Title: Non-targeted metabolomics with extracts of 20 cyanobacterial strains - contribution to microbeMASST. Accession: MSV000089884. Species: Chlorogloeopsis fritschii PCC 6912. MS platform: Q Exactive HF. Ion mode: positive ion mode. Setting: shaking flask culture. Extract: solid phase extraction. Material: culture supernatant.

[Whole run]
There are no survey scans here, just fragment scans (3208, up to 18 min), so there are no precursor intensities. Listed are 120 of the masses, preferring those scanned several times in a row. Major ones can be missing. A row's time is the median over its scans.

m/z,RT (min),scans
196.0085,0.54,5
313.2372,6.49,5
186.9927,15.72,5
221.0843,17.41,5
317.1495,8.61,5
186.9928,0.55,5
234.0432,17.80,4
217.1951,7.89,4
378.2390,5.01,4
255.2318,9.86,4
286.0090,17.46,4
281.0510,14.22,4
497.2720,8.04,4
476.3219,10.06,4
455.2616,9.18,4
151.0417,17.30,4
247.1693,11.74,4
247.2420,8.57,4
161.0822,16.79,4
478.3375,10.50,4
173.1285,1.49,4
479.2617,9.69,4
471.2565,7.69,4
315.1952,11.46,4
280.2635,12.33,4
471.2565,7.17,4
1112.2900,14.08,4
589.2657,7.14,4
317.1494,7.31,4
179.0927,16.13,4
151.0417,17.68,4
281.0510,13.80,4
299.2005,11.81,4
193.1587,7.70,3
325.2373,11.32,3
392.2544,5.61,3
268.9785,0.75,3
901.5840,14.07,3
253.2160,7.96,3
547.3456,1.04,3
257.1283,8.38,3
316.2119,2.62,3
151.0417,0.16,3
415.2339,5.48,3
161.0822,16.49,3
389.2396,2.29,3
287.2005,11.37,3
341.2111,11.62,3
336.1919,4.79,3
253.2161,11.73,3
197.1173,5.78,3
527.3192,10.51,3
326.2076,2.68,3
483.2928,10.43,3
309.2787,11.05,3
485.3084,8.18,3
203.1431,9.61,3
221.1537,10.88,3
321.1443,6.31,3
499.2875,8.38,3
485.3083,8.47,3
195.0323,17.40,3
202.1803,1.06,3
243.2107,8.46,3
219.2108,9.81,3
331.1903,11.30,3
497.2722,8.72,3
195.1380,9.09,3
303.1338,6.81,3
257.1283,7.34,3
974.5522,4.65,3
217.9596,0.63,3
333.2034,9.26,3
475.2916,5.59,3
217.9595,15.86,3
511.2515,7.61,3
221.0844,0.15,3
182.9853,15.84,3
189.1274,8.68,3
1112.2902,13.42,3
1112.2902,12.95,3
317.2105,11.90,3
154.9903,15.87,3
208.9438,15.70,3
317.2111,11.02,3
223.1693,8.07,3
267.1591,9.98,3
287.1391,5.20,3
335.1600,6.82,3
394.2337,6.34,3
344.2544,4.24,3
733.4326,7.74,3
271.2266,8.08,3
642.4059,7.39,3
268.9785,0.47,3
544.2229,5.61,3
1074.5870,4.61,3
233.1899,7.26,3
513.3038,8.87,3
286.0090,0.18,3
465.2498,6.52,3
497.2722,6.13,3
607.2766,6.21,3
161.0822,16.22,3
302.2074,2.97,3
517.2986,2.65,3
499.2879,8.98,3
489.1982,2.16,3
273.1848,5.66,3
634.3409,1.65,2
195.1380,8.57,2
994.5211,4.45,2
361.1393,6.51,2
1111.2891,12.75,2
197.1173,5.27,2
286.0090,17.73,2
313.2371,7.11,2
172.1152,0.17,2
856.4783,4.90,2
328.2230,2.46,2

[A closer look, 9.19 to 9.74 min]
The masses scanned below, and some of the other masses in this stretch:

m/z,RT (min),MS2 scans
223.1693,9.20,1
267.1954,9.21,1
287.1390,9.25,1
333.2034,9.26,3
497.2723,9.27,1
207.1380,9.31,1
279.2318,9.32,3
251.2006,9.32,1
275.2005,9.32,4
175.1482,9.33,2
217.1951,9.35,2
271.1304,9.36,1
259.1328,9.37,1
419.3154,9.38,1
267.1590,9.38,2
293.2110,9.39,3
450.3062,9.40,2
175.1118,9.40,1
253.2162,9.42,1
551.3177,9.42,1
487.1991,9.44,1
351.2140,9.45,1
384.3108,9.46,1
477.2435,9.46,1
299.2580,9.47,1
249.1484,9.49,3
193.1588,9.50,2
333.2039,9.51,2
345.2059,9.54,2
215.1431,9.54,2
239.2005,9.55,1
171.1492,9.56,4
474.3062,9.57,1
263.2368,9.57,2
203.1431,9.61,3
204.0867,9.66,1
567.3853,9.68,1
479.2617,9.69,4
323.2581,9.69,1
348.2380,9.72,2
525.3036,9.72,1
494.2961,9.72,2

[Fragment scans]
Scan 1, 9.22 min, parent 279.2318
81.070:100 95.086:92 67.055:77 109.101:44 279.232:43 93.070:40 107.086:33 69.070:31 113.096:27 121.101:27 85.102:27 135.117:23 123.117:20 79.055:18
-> Composition C18H31O2+; not identified further. Likely class: Fatty Acyls.
Annotated peaks:
67.055 C5H7+
69.070 C5H9+
79.055 C6H7+
81.070 C6H9+
85.102 C6H13+
93.070 C7H9+
95.086 C7H11+
107.086 C8H11+
109.101 C8H13+
113.096 C7H13O+
121.101 C9H13+
123.117 C9H15+
135.117 C10H15+
279.232 C18H31O2+ (precursor)

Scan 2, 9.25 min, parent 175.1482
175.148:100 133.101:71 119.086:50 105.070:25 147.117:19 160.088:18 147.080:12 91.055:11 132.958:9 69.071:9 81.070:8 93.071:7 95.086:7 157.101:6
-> Composition C13H19+; not identified further.
Annotated peaks:
69.071 C5H9+
81.070 C6H9+ (loss of C7H10)
91.055 C7H7+ (loss of C6H12)
93.071 C7H9+ (loss of C6H10)
95.086 C7H11+ (loss of C6H8)
105.070 C8H9+ (loss of C5H10)
119.086 C9H11+ (loss of C4H8)
133.101 C10H13+ (loss of C3H6)
147.117 C11H15+ (loss of C2H4)
175.148 C13H19+ (precursor)
Possible structures for C13H20O [M+H-H2O]+ (probability):
2,5,5-trimethyl-1,3,6,7-tetrahydronaphthalen-2-ol, CC1(O)CC=C2C(=CCCC2(C)C)C1 0.12
CC1=CC2=CC(O)CC(C)(C)C2CC1 (in silico) 0.03
other 0.85

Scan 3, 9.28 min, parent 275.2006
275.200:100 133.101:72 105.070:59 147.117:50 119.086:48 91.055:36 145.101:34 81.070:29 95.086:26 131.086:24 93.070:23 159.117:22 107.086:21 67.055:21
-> Composition C18H27O2+; not identified further. Likely class: Fatty Acyls.
Annotated peaks:
67.055 C5H7+
81.070 C6H9+
91.055 C7H7+
93.070 C7H9+
95.086 C7H11+
105.070 C8H9+
107.086 C8H11+
119.086 C9H11+
131.086 C10H11+
133.101 C10H13+
145.101 C11H13+
147.117 C11H15+
159.117 C12H15+
275.200 C18H27O2+ (precursor)

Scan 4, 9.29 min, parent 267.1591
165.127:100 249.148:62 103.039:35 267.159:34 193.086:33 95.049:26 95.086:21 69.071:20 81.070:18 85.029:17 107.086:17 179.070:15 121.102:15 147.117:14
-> Composition C15H23O4+; not identified further.
Annotated peaks:
69.071 C5H9+
81.070 C6H9+
85.029 C4H5O2+
95.049 C6H7O+
95.086 C7H11+
103.039 C4H7O3+
107.086 C8H11+
121.102 C9H13+
147.117 C11H15+
165.127 C11H17O+
179.070 C10H11O3+ (loss of C5H12O)
193.086 C11H13O3+ (loss of C4H10O)
249.148 C15H21O3+ (loss of H2O)
267.159 C15H23O4+ (precursor)

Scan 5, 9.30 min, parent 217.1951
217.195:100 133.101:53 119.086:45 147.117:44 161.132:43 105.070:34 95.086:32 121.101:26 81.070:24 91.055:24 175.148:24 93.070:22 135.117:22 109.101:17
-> Composition C16H25+; not identified further.
Annotated peaks:
81.070 C6H9+
91.055 C7H7+
93.070 C7H9+
95.086 C7H11+
105.070 C8H9+
109.101 C8H13+
119.086 C9H11+ (loss of C7H14)
121.101 C9H13+ (loss of C7H12)
133.101 C10H13+ (loss of C6H12)
135.117 C10H15+ (loss of C6H10)
147.117 C11H15+ (loss of C5H10)
161.132 C12H17+ (loss of C4H8)
175.148 C13H19+ (loss of C3H6)
217.195 C16H25+ (precursor)

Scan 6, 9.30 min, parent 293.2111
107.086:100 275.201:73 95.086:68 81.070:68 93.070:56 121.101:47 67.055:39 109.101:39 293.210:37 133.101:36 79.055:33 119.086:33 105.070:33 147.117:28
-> Composition C18H29O3+; not identified further. Likely class: Fatty Acyls.
Annotated peaks:
67.055 C5H7+
79.055 C6H7+
81.070 C6H9+
93.070 C7H9+
95.086 C7H11+
105.070 C8H9+
107.086 C8H11+
109.101 C8H13+
119.086 C9H11+
121.101 C9H13+
133.101 C10H13+
147.117 C11H15+
275.201 C18H27O2+ (loss of H2O)
293.210 C18H29O3+ (precursor)

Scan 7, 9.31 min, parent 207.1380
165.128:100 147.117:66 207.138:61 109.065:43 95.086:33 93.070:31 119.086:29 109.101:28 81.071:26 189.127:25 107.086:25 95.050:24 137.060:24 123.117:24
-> Composition C13H19O2+; not identified further.
Annotated peaks:
81.071 C6H9+
93.070 C7H9+
95.050 C6H7O+
95.086 C7H11+
107.086 C8H11+
109.065 C7H9O+ (loss of C6H10O)
109.101 C8H13+ (loss of C5H6O2)
119.086 C9H11+ (loss of C4H8O2)
123.117 C9H15+ (loss of C4H4O2)
137.060 C8H9O2+ (loss of C5H10)
147.117 C11H15+ (loss of C2H4O2)
165.128 C11H17O+ (loss of C2H2O)
189.127 C13H17O+ (loss of H2O)
207.138 C13H19O2+ (precursor)

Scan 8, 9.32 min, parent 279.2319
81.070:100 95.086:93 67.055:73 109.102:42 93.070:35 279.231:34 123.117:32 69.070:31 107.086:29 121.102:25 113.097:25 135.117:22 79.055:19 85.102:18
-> Composition C18H31O2+; not identified further. Likely class: Fatty Acyls.
Annotated peaks:
67.055 C5H7+
69.070 C5H9+
79.055 C6H7+
81.070 C6H9+
85.102 C6H13+
93.070 C7H9+
95.086 C7H11+
107.086 C8H11+
109.102 C8H13+
113.097 C7H13O+
121.102 C9H13+
123.117 C9H15+
135.117 C10H15+
279.231 C18H31O2+ (precursor)

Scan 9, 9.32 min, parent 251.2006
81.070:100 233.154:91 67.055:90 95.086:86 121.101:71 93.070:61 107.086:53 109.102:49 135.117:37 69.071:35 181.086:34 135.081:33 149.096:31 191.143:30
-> Composition C16H27O2+; not identified further. Likely class: Fatty Acyls.
Annotated peaks:
67.055 C5H7+
69.071 C5H9+
81.070 C6H9+
93.070 C7H9+
95.086 C7H11+
107.086 C8H11+
109.102 C8H13+
121.101 C9H13+
135.081 C9H11O+
135.117 C10H15+
149.096 C10H13O+
191.143 C13H19O+ (loss of C3H8O)

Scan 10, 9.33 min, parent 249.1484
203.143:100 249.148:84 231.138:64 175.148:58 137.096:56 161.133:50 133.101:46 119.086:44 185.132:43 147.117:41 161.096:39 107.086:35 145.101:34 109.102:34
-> Composition C15H21O3+; not identified further. Likely class: Prenol lipids.
Annotated peaks:
107.086 C8H11+
109.102 C8H13+
119.086 C9H11+
133.101 C10H13+
137.096 C9H13O+
145.101 C11H13+
147.117 C11H15+
161.096 C11H13O+ (loss of C4H8O2)
161.133 C12H17+ (loss of C3H4O3)
175.148 C13H19+ (loss of C2H2O3)
185.132 C14H17+ (loss of CH2O2 + H2O)
203.143 C14H19O+ (loss of CH2O2)
231.138 C15H19O2+ (loss of H2O)
249.148 C15H21O3+ (precursor)

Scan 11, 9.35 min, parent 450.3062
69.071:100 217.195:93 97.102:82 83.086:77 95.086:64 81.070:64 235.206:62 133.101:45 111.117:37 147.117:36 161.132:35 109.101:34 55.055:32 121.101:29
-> Ion C22H44NO8+, likely [M+NH4]+ of C22H40O8; structure open.
Annotated peaks:
55.055 C4H7+
69.071 C5H9+
81.070 C6H9+
83.086 C6H11+
95.086 C7H11+
97.102 C7H13+
109.101 C8H13+
111.117 C8H15+
121.101 C9H13+
133.101 C10H13+
147.117 C11H15+
161.132 C12H17+
217.195 C16H25+
235.206 C16H27O+

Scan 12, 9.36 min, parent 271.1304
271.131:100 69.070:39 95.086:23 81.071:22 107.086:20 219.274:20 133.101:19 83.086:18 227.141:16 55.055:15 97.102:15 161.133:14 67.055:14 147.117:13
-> Tentative composition C15H20NaO3+.
Annotated peaks:
55.055 C4H7+
67.055 C5H7+
69.070 C5H9+
81.071 C6H9+
83.086 C6H11+
95.086 C7H11+
97.102 C7H13+
107.086 C8H11+
133.101 C10H13+
147.117 C11H15+
161.133 C12H17+
227.141 C14H20NaO+ (loss of CO2)
271.131 C15H20NaO3+ (precursor)

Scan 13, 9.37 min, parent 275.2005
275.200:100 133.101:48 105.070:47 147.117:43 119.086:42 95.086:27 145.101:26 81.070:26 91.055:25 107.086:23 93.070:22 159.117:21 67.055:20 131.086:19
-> Composition C18H27O2+; not identified further. Likely class: Fatty Acyls.
Annotated peaks:
67.055 C5H7+
81.070 C6H9+
91.055 C7H7+
93.070 C7H9+
95.086 C7H11+
105.070 C8H9+
107.086 C8H11+
119.086 C9H11+
131.086 C10H11+
133.101 C10H13+
145.101 C11H13+
147.117 C11H15+
159.117 C12H15+
275.200 C18H27O2+ (precursor)

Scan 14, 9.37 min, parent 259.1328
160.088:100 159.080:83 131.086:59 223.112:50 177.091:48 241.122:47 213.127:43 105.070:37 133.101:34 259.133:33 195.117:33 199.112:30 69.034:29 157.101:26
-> Composition C16H19O3+; not identified further.
Annotated peaks:
69.034 C4H5O+
105.070 C8H9+
131.086 C10H11+
133.101 C10H13+
157.101 C12H13+
159.080 C11H11O+
160.088 C11H12O+•
177.091 C11H13O2+ (loss of C5H6O)
195.117 C15H15+ (loss of CH2O2 + H2O)
199.112 C14H15O+ (loss of C2H4O2)
223.112 C16H15O+ (loss of 2 H2O)
241.122 C16H17O2+ (loss of H2O)
259.133 C16H19O3+ (precursor)

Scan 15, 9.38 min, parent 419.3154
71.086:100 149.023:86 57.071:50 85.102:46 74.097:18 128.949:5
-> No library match. No formula scored well. By mass alone: 149.023 C8H5O3+, 85.102 C6H13+, 71.086 C5H11+. Commonly read as 149.023 (phthalate), though other structures fit.

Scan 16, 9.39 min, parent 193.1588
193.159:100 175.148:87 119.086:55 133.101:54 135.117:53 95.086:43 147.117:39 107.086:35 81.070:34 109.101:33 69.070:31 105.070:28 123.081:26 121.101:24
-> Ion C13H21O+, likely [M+H]+ of C13H20O; structure open.
Annotated peaks:
69.070 C5H9+
81.070 C6H9+
95.086 C7H11+ (loss of C6H10O)
105.070 C8H9+ (loss of C5H12O)
107.086 C8H11+ (loss of C5H10O)
109.101 C8H13+ (loss of C5H8O)
119.086 C9H11+ (loss of C4H10O)
121.101 C9H13+ (loss of C4H8O)
123.081 C8H11O+ (loss of C5H10)
133.101 C10H13+ (loss of C3H8O)
135.117 C10H15+ (loss of C3H6O)
147.117 C11H15+ (loss of C2H6O)
175.148 C13H19+ (loss of H2O)
193.159 C13H21O+ (precursor)
Possible structures for C13H20O [M+H]+ (probability):
Ionone, CC(=O)C=CC1C(C)=CCCC1(C)C 0.05
1-(3-methyl-6-prop-1-en-2-ylcyclohex-2-en-1-yl)propan-2-one, C=C(C)C1CCC(C)=CC1CC(C)=O 0.05
pseudoionone, CC(=O)C=CC=C(C)CCC=C(C)C 0.04
other 0.86

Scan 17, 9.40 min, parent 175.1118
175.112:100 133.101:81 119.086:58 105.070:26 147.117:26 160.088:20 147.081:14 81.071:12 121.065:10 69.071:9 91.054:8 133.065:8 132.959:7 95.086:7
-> Composition C12H15O+; not identified further.
Annotated peaks:
69.071 C5H9+
81.071 C6H9+ (loss of C6H6O)
91.054 C7H7+ (loss of C5H8O)
95.086 C7H11+ (loss of C5H4O)
105.070 C8H9+ (loss of C4H6O)
119.086 C9H11+ (loss of C3H4O)
121.065 C8H9O+ (loss of C4H6)
133.065 C9H9O+ (loss of C3H6)
133.101 C10H13+ (loss of C2H2O)
147.081 C10H11O+ (loss of C2H4)
147.117 C11H15+ (loss of CO)
160.088 C11H12O+•
175.112 C12H15O+ (precursor)

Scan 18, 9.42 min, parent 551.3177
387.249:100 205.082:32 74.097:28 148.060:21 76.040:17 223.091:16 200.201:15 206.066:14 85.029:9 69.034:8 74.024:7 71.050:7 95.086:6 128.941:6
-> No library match. No formula scored well. By mass alone: 95.086 C7H11+, 85.029 C4H5O2+, 76.040 C2H6NO2+, 74.024 C2H4NO2+, 71.050 C4H7O+, 69.034 C4H5O+.

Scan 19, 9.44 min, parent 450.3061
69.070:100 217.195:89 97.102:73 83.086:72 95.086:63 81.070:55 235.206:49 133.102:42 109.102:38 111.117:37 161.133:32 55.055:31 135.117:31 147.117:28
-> Ion C22H44NO8+, likely [M+NH4]+ of C22H40O8; structure open.
Annotated peaks:
55.055 C4H7+
69.070 C5H9+
81.070 C6H9+
83.086 C6H11+
95.086 C7H11+
97.102 C7H13+
109.102 C8H13+
111.117 C8H15+
133.102 C10H13+
135.117 C10H15+
147.117 C11H15+
161.133 C12H17+
217.195 C16H25+
235.206 C16H27O+

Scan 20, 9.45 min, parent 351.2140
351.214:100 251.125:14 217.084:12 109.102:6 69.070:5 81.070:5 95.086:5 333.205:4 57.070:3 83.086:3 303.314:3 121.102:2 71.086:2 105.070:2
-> Tentative composition C18H32NaO5+. This ion alone may not settle the call.
Annotated peaks:
57.070 C4H9+
69.070 C5H9+
71.086 C5H11+
81.070 C6H9+
83.086 C6H11+
95.086 C7H11+
105.070 C8H9+
109.102 C8H13+
121.102 C9H13+
333.205 C18H30NaO4+ (loss of H2O)
351.214 C18H32NaO5+ (precursor)

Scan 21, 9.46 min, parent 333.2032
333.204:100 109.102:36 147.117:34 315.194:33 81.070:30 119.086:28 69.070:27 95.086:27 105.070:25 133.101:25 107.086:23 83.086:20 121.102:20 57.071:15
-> Tentative composition C18H30NaO4+. This ion alone may not settle the call.
Annotated peaks:
57.071 C4H9+
69.070 C5H9+
81.070 C6H9+
83.086 C6H11+
95.086 C7H11+
105.070 C8H9+
107.086 C8H11+
109.102 C8H13+
119.086 C9H11+
121.102 C9H13+
133.101 C10H13+
147.117 C11H15+
315.194 C18H28NaO3+ (loss of H2O)
333.204 C18H30NaO4+ (precursor)

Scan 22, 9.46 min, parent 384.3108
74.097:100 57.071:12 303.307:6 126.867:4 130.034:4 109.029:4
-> Tentative composition C22H42NO4+.
Annotated peaks:
57.071 C4H9+
74.097 C4H12N+

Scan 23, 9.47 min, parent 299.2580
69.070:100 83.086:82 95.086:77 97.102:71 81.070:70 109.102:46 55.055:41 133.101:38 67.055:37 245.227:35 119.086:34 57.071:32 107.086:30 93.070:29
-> Composition C18H35O3+; not identified further.
Annotated peaks:
55.055 C4H7+
57.071 C4H9+
67.055 C5H7+
69.070 C5H9+
81.070 C6H9+
83.086 C6H11+
93.070 C7H9+
95.086 C7H11+
97.102 C7H13+
107.086 C8H11+
109.102 C8H13+
119.086 C9H11+
133.101 C10H13+
245.227 C18H29+ (loss of 3 H2O)

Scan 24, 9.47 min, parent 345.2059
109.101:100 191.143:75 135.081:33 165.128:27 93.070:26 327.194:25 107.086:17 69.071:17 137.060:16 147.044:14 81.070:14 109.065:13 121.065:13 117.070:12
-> Composition C21H29O4+; not identified further.
Annotated peaks:
69.071 C5H9+
81.070 C6H9+
93.070 C7H9+
107.086 C8H11+
109.065 C7H9O+
109.101 C8H13+
117.070 C9H9+
121.065 C8H9O+
135.081 C9H11O+
137.060 C8H9O2+
147.044 C9H7O2+
165.128 C11H17O+
191.143 C13H19O+

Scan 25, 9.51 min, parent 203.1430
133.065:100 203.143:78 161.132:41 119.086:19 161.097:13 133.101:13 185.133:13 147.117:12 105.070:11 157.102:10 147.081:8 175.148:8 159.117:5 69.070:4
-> Composition C14H19O+; not identified further.
Annotated peaks:
69.070 C5H9+
105.070 C8H9+ (loss of C6H10O)
119.086 C9H11+ (loss of C5H8O)
133.065 C9H9O+ (loss of C5H10)
133.101 C10H13+ (loss of C4H6O)
147.081 C10H11O+ (loss of C4H8)
147.117 C11H15+ (loss of C3H4O)
157.102 C12H13+ (loss of C2H6O)
159.117 C12H15+ (loss of C2H4O)
161.097 C11H13O+ (loss of C3H6)
161.132 C12H17+ (loss of C2H2O)
175.148 C13H19+ (loss of CO)
185.133 C14H17+ (loss of H2O)
203.143 C14H19O+ (precursor)

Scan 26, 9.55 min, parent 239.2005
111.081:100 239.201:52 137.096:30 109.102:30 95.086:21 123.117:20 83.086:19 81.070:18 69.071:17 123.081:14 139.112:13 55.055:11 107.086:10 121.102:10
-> Composition C15H27O2+; not identified further.
Annotated peaks:
55.055 C4H7+
69.071 C5H9+
81.070 C6H9+
83.086 C6H11+
95.086 C7H11+
107.086 C8H11+
109.102 C8H13+
111.081 C7H11O+
121.102 C9H13+
123.081 C8H11O+
123.117 C9H15+
137.096 C9H13O+
139.112 C9H15O+
239.201 C15H27O2+ (precursor)

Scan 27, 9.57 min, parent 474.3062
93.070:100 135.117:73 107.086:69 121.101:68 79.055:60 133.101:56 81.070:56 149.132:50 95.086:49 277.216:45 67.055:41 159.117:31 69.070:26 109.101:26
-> Ion C24H44NO8+, likely [M+NH4]+ of C24H40O8; structure open.
Annotated peaks:
67.055 C5H7+
69.070 C5H9+
79.055 C6H7+
81.070 C6H9+
93.070 C7H9+
95.086 C7H11+
107.086 C8H11+
109.101 C8H13+
121.101 C9H13+
133.101 C10H13+
135.117 C10H15+
149.132 C11H17+
159.117 C12H15+
277.216 C18H29O2+

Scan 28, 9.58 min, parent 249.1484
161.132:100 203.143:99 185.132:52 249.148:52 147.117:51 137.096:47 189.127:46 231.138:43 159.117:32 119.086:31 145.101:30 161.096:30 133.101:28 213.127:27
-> Ion C15H21O3+, likely [M+H]+ of C15H20O3; structure open. Likely class: Prenol lipids.
Annotated peaks:
119.086 C9H11+
133.101 C10H13+
137.096 C9H13O+
145.101 C11H13+
147.117 C11H15+
159.117 C12H15+ (loss of C3H6O3)
161.096 C11H13O+ (loss of C4H8O2)
161.132 C12H17+ (loss of C3H4O3)
185.132 C14H17+ (loss of CH2O2 + H2O)
189.127 C13H17O+ (loss of C2H4O2)
203.143 C14H19O+ (loss of CH2O2)
213.127 C15H17O+ (loss of 2 H2O)
231.138 C15H19O2+ (loss of H2O)
249.148 C15H21O3+ (precursor)

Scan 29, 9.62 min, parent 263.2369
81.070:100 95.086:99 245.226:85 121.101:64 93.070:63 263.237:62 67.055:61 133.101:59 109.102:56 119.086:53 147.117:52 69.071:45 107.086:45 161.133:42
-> Composition C18H31O+; not identified further. Likely class: Fatty Acyls.
Annotated peaks:
67.055 C5H7+
69.071 C5H9+
81.070 C6H9+
93.070 C7H9+
95.086 C7H11+
107.086 C8H11+
109.102 C8H13+
119.086 C9H11+
121.101 C9H13+
133.101 C10H13+
147.117 C11H15+
161.133 C12H17+
245.226 C18H29+ (loss of H2O)
263.237 C18H31O+ (precursor)

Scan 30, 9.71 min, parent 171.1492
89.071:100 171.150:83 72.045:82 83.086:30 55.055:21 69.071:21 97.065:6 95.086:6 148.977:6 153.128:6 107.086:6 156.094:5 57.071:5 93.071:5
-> Ion C9H19N2O+, likely [M+H]+ of C9H18N2O; structure open.
Annotated peaks:
55.055 C4H7+
57.071 C4H9+
69.071 C5H9+
72.045 C3H6NO+ (loss of C6H13N)
83.086 C6H11+ (loss of C3H8N2O)
89.071 C3H9N2O+ (loss of C6H10)
93.071 C7H9+
95.086 C7H11+ (loss of C2H8N2O)
97.065 C6H9O+ (loss of C3H10N2)
107.086 C8H11+
171.150 C9H19N2O+ (precursor)
Possible structures for C9H18N2O [M+H]+ (probability):
3-Cyclohexyl-1,1-dimethylurea, CN(C)C(=O)NC1CCCCC1 0.48
other 0.52

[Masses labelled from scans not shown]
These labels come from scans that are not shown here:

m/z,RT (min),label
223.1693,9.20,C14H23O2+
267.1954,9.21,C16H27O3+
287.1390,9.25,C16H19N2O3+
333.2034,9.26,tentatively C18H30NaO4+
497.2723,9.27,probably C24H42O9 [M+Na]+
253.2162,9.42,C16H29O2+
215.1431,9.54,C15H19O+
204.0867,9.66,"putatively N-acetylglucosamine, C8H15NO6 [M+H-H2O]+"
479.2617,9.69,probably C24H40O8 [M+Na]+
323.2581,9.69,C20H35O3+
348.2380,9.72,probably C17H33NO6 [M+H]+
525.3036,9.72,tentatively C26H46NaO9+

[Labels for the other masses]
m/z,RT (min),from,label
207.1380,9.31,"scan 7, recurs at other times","C13H19O2+ (perhaps background, or a peak's tail)"
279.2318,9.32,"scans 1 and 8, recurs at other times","C18H31O2+ (perhaps background, or a peak's tail)"
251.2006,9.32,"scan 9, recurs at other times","C16H27O2+ (perhaps background, or a peak's tail)"
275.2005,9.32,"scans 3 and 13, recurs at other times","C18H27O2+ (perhaps background, or a peak's tail)"
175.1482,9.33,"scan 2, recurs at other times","C13H19+ (perhaps background, or a peak's tail)"
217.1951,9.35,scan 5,C16H25+
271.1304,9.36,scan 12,tentatively C15H20NaO3+
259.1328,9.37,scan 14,C16H19O3+
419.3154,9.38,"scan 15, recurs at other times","no label (perhaps background, or a peak's tail)"
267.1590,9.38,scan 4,C15H23O4+
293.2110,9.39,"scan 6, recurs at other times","C18H29O3+ (perhaps background, or a peak's tail)"
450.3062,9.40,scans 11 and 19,probably C22H40O8 [M+NH4]+
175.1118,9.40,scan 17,C12H15O+
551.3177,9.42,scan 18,no label
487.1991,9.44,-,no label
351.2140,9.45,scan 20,tentatively C18H32NaO5+
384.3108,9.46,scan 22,tentatively C22H42NO4+
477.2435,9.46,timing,probably [M+2Na-H]+ of the molecule that gives 450.3062 (C22H40O8)
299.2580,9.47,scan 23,C18H35O3+
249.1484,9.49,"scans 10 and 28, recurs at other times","probably C15H20O3 [M+H]+ (perhaps background, or a peak's tail)"
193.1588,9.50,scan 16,probably C13H20O [M+H]+
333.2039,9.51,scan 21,tentatively C18H30NaO4+
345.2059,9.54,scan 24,C21H29O4+
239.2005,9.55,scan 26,C15H27O2+
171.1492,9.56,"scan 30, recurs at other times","probably C9H18N2O [M+H]+ (perhaps background, or a peak's tail)"
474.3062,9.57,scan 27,probably C24H40O8 [M+NH4]+
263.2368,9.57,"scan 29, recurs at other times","C18H31O+ (perhaps background, or a peak's tail)"
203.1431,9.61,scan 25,C14H19O+
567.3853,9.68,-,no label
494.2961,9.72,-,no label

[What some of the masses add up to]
- At 9.40 min, 2 masses probably come from one molecule, C22H40O8: 450.3062 [M+NH4]+ and 477.2435 [M+2Na-H]+.